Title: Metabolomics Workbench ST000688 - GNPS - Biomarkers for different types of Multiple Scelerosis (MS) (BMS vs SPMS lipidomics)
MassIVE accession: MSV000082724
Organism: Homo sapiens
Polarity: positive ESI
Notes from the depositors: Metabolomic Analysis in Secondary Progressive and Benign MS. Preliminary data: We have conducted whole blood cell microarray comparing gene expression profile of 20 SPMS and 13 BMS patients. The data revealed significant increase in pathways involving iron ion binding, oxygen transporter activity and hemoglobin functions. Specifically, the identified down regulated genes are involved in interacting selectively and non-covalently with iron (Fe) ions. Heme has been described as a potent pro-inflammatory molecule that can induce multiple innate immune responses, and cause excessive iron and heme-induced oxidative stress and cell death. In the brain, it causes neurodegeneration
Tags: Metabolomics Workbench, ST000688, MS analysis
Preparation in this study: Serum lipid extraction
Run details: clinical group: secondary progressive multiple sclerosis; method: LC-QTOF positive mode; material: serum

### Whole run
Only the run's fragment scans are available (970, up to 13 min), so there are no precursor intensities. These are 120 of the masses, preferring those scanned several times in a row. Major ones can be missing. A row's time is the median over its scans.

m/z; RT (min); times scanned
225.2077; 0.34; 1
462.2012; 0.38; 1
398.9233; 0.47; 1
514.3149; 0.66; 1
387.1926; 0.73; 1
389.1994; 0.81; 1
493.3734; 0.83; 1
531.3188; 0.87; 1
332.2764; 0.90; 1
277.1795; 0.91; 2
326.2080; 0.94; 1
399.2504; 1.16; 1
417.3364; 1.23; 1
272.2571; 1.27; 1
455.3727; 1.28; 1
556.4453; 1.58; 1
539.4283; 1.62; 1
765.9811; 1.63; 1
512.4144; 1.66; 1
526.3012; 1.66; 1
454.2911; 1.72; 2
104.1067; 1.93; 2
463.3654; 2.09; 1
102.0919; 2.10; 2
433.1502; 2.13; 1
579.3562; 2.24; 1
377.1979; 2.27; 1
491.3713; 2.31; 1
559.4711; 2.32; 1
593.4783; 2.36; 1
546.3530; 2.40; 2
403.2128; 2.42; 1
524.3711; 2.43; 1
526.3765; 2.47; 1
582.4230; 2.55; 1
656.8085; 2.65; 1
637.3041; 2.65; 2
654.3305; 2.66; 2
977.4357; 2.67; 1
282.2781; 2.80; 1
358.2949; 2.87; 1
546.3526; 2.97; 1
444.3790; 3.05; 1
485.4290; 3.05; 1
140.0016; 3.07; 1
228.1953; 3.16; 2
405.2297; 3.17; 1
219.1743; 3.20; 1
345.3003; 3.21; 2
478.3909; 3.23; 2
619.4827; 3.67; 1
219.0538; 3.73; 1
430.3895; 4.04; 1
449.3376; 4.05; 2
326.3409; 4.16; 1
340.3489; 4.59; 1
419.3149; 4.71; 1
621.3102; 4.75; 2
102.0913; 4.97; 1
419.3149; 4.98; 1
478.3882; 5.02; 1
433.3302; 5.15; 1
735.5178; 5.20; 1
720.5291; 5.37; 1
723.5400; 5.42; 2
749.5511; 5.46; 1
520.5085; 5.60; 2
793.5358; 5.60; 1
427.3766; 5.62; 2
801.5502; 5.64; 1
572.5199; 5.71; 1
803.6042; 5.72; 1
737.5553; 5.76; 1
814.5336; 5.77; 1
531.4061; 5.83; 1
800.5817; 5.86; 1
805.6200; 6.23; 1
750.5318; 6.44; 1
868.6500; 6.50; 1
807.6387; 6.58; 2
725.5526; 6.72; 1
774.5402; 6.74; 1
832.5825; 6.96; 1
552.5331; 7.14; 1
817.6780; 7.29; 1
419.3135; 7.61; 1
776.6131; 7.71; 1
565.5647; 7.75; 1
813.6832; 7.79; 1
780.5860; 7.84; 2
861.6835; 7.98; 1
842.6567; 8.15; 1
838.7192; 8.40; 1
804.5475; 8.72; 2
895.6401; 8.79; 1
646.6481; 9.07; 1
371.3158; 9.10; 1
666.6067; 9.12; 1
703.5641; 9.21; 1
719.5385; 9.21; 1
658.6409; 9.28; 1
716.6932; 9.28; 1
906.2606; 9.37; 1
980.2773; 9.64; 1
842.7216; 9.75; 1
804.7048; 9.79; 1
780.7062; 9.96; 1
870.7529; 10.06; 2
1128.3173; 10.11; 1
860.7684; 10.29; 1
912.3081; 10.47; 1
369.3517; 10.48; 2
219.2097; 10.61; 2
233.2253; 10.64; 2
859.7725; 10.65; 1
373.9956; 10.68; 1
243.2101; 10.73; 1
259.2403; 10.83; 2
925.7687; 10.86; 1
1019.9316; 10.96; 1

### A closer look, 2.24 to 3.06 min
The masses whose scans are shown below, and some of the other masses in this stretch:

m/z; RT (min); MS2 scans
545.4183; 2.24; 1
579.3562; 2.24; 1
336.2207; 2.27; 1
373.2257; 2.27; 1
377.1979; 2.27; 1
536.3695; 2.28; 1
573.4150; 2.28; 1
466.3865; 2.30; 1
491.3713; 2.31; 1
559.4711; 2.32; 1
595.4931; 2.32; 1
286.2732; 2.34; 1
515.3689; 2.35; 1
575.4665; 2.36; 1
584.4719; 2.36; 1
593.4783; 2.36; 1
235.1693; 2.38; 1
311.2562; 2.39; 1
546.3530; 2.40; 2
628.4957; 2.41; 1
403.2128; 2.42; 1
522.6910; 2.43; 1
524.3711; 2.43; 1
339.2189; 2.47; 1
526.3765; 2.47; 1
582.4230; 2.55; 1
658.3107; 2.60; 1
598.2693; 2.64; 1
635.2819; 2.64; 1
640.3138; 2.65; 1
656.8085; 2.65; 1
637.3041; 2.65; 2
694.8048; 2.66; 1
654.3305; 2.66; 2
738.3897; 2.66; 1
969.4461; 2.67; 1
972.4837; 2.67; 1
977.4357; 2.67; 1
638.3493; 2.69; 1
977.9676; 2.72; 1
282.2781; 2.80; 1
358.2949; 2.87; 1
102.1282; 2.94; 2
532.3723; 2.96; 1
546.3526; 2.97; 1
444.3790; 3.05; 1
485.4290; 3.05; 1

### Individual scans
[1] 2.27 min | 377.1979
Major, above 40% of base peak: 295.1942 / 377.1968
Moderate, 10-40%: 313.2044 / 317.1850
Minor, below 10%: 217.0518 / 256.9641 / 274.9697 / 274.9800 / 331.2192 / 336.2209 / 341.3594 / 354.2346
Tentative formulas, best first: C20H30N2O3P+ 0.17.

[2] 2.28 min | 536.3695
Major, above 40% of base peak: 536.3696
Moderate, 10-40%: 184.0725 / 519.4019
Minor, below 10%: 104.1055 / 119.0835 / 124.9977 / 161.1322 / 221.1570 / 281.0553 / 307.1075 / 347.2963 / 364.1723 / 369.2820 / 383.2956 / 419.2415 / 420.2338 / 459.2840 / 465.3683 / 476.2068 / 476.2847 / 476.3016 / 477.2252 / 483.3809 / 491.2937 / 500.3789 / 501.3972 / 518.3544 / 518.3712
[M+H]+ of LPC 19:1, C27H54NO7P (rule-based lipid annotation).
Assigned peaks:
- 536.3696 = C27H55NO7P+ precursor
- 465.3683 = C25H54O5P+ loss of C2HNO2
- 459.2840 = C24H44O6P+
- 184.0725 = C5H15NO4P+

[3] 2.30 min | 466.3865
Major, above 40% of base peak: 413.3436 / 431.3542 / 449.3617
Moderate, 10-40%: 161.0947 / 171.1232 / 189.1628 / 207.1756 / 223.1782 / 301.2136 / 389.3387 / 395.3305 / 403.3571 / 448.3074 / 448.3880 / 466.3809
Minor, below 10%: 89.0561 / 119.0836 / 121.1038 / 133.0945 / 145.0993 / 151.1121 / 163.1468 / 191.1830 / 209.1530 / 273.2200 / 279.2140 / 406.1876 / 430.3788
Ion formula probably C26H53NNaO4+. This ion alone may not settle the call.
Assigned peaks:
- 466.3809 = C26H53NNaO4+ precursor
- 449.3617 = C26H50NaO4+ loss of NH3
- 403.3571 = C25H48NaO2+ loss of CH5NO2
- 209.1530 = C13H21O2+
- 207.1756 = C14H23O+
- 189.1628 = C14H21+
- 151.1121 = C10H15O+

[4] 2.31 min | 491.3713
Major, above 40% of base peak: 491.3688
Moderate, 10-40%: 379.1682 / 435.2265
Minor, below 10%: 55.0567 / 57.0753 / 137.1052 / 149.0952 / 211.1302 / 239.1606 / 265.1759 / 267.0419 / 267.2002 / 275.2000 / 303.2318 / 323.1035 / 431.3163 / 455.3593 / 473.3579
Ion formula probably C30H51O5+.

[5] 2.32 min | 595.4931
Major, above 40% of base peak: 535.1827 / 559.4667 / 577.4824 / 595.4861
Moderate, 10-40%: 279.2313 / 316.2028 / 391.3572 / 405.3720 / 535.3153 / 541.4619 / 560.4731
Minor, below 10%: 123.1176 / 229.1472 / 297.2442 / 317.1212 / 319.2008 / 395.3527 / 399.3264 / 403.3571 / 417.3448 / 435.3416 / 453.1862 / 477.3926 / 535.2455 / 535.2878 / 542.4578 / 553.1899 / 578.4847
Ion C36H67O6+, likely [M+H]+ of C36H66O6; structure open.
Assigned peaks:
- 595.4861 = C36H67O6+ precursor
- 577.4824 = C36H65O5+ loss of H2O
- 541.4619 = C36H61O3+ loss of 3 H2O
- 477.3926 = C30H53O4+ loss of C6H14O2
- 405.3720 = C27H49O2+ loss of C9H18O4
- 403.3571 = C27H47O2+ loss of C9H20O4
- 395.3527 = C25H47O3+
- 391.3572 = C26H47O2+
- 316.2028 = C20H28O3+•
- 297.2442 = C18H33O3+
- 279.2313 = C18H31O2+
- 123.1176 = C9H15+

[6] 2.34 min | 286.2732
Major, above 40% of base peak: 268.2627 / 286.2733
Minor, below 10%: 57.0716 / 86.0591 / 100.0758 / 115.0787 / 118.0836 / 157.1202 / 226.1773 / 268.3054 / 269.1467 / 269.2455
Ion C17H36NO2+, likely [M+H]+ of C17H35NO2; structure open. This scan alone may not settle the call.
Assigned peaks:
- 286.2733 = C17H36NO2+ precursor
- 269.2455 = C17H33O2+ loss of NH3
- 268.2627 = C17H34NO+ loss of H2O
- 100.0758 = C5H10NO+ loss of C12H26O

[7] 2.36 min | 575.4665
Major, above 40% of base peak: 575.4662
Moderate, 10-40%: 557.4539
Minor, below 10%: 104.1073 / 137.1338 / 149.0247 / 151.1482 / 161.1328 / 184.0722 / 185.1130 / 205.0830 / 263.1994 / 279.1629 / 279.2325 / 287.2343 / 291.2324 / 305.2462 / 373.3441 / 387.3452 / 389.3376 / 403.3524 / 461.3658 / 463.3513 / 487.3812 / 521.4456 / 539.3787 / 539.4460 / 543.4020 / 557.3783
Composition C36H63O5+; not identified further.
Assigned peaks:
- 575.4662 = C36H63O5+ precursor
- 557.4539 = C36H61O4+ loss of H2O
- 539.4460 = C36H59O3+ loss of 2 H2O
- 487.3812 = C31H51O4+ loss of C5H12O
- 387.3452 = C23H47O4+ loss of C13H16O
- 373.3441 = C26H45O+
- 305.2462 = C20H33O2+
- 291.2324 = C19H31O2+
- 279.2325 = C18H31O2+
- 263.1994 = C17H27O2+
- 151.1482 = C11H19+

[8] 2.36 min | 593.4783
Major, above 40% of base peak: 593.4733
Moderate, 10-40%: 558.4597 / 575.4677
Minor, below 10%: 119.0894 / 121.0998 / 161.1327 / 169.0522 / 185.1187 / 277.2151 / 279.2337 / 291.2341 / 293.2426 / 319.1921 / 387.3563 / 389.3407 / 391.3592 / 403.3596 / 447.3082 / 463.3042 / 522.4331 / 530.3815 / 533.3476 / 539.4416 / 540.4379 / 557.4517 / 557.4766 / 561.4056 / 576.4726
Composition C36H65O6+; not identified further. This scan alone may not settle the call.

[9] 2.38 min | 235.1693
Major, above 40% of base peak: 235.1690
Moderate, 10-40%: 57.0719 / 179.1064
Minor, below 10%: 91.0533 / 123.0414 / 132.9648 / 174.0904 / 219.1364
Composition C15H23O2+; not identified further. This scan alone may not settle the call.

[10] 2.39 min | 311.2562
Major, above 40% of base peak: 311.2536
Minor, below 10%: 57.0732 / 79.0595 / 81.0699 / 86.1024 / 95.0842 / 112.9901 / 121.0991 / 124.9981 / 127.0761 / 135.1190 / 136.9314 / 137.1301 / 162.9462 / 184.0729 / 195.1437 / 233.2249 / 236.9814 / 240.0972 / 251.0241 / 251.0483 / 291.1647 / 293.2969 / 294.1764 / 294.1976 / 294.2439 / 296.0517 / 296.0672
Small ions: 81.0699 C6H9+.

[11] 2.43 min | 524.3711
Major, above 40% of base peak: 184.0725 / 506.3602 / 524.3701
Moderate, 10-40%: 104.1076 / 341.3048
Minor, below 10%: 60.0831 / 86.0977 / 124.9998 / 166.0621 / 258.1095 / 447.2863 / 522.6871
LPC 18:0, C26H54NO7P, [M+H]+; lysophosphatidylcholine by its class-specific fragments.
Assigned peaks:
- 524.3701 = C26H55NO7P+ precursor
- 506.3602 = C26H53NO6P+ loss of H2O
- 447.2863 = C23H44O6P+
- 341.3048 = C21H41O3+ loss of C5H14NO4P
- 258.1095 = C8H21NO6P+
- 184.0725 = C5H15NO4P+
- 166.0621 = C5H13NO3P+
- 124.9998 = C2H6O4P+
- 104.1076 = C5H14NO+

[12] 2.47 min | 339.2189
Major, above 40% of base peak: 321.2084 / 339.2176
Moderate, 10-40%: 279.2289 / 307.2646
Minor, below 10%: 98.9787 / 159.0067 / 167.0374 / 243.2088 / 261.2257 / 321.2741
Tentative formulas, best first: C17H31N4OS+ 0.22. Losses from the precursor: H2O to 321.2084.

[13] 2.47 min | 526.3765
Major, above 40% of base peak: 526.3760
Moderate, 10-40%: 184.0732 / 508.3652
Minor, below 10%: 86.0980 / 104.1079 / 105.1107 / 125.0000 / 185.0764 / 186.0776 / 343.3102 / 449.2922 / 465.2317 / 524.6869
Losses from the precursor: H2O to 508.3652. Small ions: 104.1079 C5H14NO+. Often a marker: 104.1079 (choline); isomers are possible.

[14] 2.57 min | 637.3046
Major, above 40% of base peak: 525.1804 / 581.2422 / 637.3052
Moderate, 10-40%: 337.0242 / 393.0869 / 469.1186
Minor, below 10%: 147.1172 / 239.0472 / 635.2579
Ion formula probably C33H51O8P2+. This ion alone may not settle the call.
Assigned peaks:
- 637.3052 = C33H51O8P2+ precursor
- 581.2422 = C29H43O8P2+ loss of C4H8
- 525.1804 = C25H35O8P2+ loss of C8H16
- 469.1186 = C21H27O8P2+ loss of C12H24
- 393.0869 = C15H23O8P2+

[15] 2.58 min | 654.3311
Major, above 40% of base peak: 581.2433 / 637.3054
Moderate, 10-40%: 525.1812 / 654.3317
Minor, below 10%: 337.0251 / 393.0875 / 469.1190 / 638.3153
[M+NH4]+ of C33H50O8P2; best candidate, uncertain: CC(C)(C)c1ccc(OP2(=O)OCC3(CO2)COP(=O)(Oc2ccc(C(C)(C)C)cc2C(C)(C)C)OC3)c(C(C)(C)C)c1.
Structure candidates for C33H50O8P2 [M+NH4]+, most likely first:
- CC(C)(C)c1ccc(OP2(=O)OCC3(CO2)COP(=O)(Oc2ccc(C(C)(C)C)cc2C(C)(C)C)OC3)c(C(C)(C)C)c1: 0.63
- something else: 0.37
Assigned peaks:
- 654.3317 = C33H54NO8P2+ precursor
- 637.3054 = C33H51O8P2+ loss of NH3
- 581.2433 = C29H43O8P2+ loss of C4H11N
- 525.1812 = C25H35O8P2+ loss of C8H19N
- 393.0875 = C15H23O8P2+

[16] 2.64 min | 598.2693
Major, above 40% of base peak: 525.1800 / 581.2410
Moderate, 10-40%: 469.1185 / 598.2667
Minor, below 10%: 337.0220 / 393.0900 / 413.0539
Tentative formulas, best first: C38H36N3O4+ 0.22. Losses from the precursor: NH3 to 581.2410.

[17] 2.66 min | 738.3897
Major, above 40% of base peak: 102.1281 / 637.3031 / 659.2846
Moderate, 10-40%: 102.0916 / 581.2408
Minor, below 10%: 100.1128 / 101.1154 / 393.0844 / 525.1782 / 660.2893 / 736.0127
Small ions: 102.1281 C6H16N+, 100.1128 C6H14N+.

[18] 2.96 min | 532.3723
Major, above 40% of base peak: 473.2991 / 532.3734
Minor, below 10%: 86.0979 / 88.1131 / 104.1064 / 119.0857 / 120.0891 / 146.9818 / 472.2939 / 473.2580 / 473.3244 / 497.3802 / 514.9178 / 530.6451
Likely the lipid PC O-18:0 (C26H56NO6P, [M+Na]+).
Assigned peaks:
- 532.3734 = C26H56NNaO6P+ precursor
- 473.2991 = C23H47NaO6P+ loss of C3H9N
- 119.0857 = C9H11+
- 104.1064 = C5H14NO+

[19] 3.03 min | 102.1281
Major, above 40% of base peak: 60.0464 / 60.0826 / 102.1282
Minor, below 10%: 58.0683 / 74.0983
Ion formula probably C6H16N+.

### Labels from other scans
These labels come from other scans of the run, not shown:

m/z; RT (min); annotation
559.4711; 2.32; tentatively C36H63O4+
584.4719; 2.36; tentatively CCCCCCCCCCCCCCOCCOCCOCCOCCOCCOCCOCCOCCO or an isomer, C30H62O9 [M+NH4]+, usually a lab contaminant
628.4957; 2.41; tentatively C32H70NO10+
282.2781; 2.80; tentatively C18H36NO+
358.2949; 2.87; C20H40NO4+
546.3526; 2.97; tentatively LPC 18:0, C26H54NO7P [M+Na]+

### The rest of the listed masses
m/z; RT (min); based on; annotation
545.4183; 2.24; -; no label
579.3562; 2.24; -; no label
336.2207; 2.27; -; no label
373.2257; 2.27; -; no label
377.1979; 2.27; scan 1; no label
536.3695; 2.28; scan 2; LPC 19:1, C27H54NO7P [M+H]+
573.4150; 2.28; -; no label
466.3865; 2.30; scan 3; tentatively C26H53NNaO4+
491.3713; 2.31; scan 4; tentatively C30H51O5+
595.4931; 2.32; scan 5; probably C36H66O6 [M+H]+
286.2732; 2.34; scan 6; probably C17H35NO2 [M+H]+
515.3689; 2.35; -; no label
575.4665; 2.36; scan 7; C36H63O5+
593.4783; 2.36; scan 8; probably C36H65O6+
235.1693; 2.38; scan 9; probably C15H23O2+
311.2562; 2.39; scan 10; no label
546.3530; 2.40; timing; probably [M+Na]+ of the molecule that gives 524.3711 (LPC 18:0)
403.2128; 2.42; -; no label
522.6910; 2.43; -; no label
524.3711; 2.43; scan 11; LPC 18:0, C26H54NO7P [M+H]+
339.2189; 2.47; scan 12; no label
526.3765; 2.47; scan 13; no label
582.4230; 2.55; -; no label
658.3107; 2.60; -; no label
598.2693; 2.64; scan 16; no label
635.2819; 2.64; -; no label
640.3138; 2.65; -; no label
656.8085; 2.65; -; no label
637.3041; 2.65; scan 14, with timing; probably [M+H]+ of the molecule that gives 654.3305 (C33H50O8P2), usually a lab contaminant
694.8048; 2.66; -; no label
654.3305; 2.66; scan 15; tentatively CC(C)(C)c1ccc(OP2(=O)OCC3(CO2)COP(=O)(Oc2ccc(C(C)(C)C)cc2C(C)(C)C)OC3)c(C(C)(C)C)c1, C33H50O8P2 [M+NH4]+, usually a lab contaminant
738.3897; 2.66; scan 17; no label
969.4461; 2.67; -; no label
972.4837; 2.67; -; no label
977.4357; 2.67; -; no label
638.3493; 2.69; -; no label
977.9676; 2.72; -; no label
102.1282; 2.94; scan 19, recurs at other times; tentatively C6H16N+ (perhaps background, or a peak's tail)
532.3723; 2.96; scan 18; likely PC O-18:0, C26H56NO6P [M+Na]+
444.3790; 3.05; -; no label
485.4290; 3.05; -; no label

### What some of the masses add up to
- At 2.43 min, 2 masses probably come from one molecule, LPC 18:0 (C26H54NO7P): 524.3711 [M+H]+ and 546.3530 [M+Na]+.
- At 2.66 min, 2 masses probably come from one molecule, tentatively CC(C)(C)c1ccc(OP2(=O)OCC3(CO2)COP(=O)(Oc2ccc(C(C)(C)C)cc2C(C)(C)C)OC3)c(C(C)(C)C)c1 (C33H50O8P2), usually a lab contaminant: 654.3305 [M+NH4]+ and 637.3041 [M+H]+.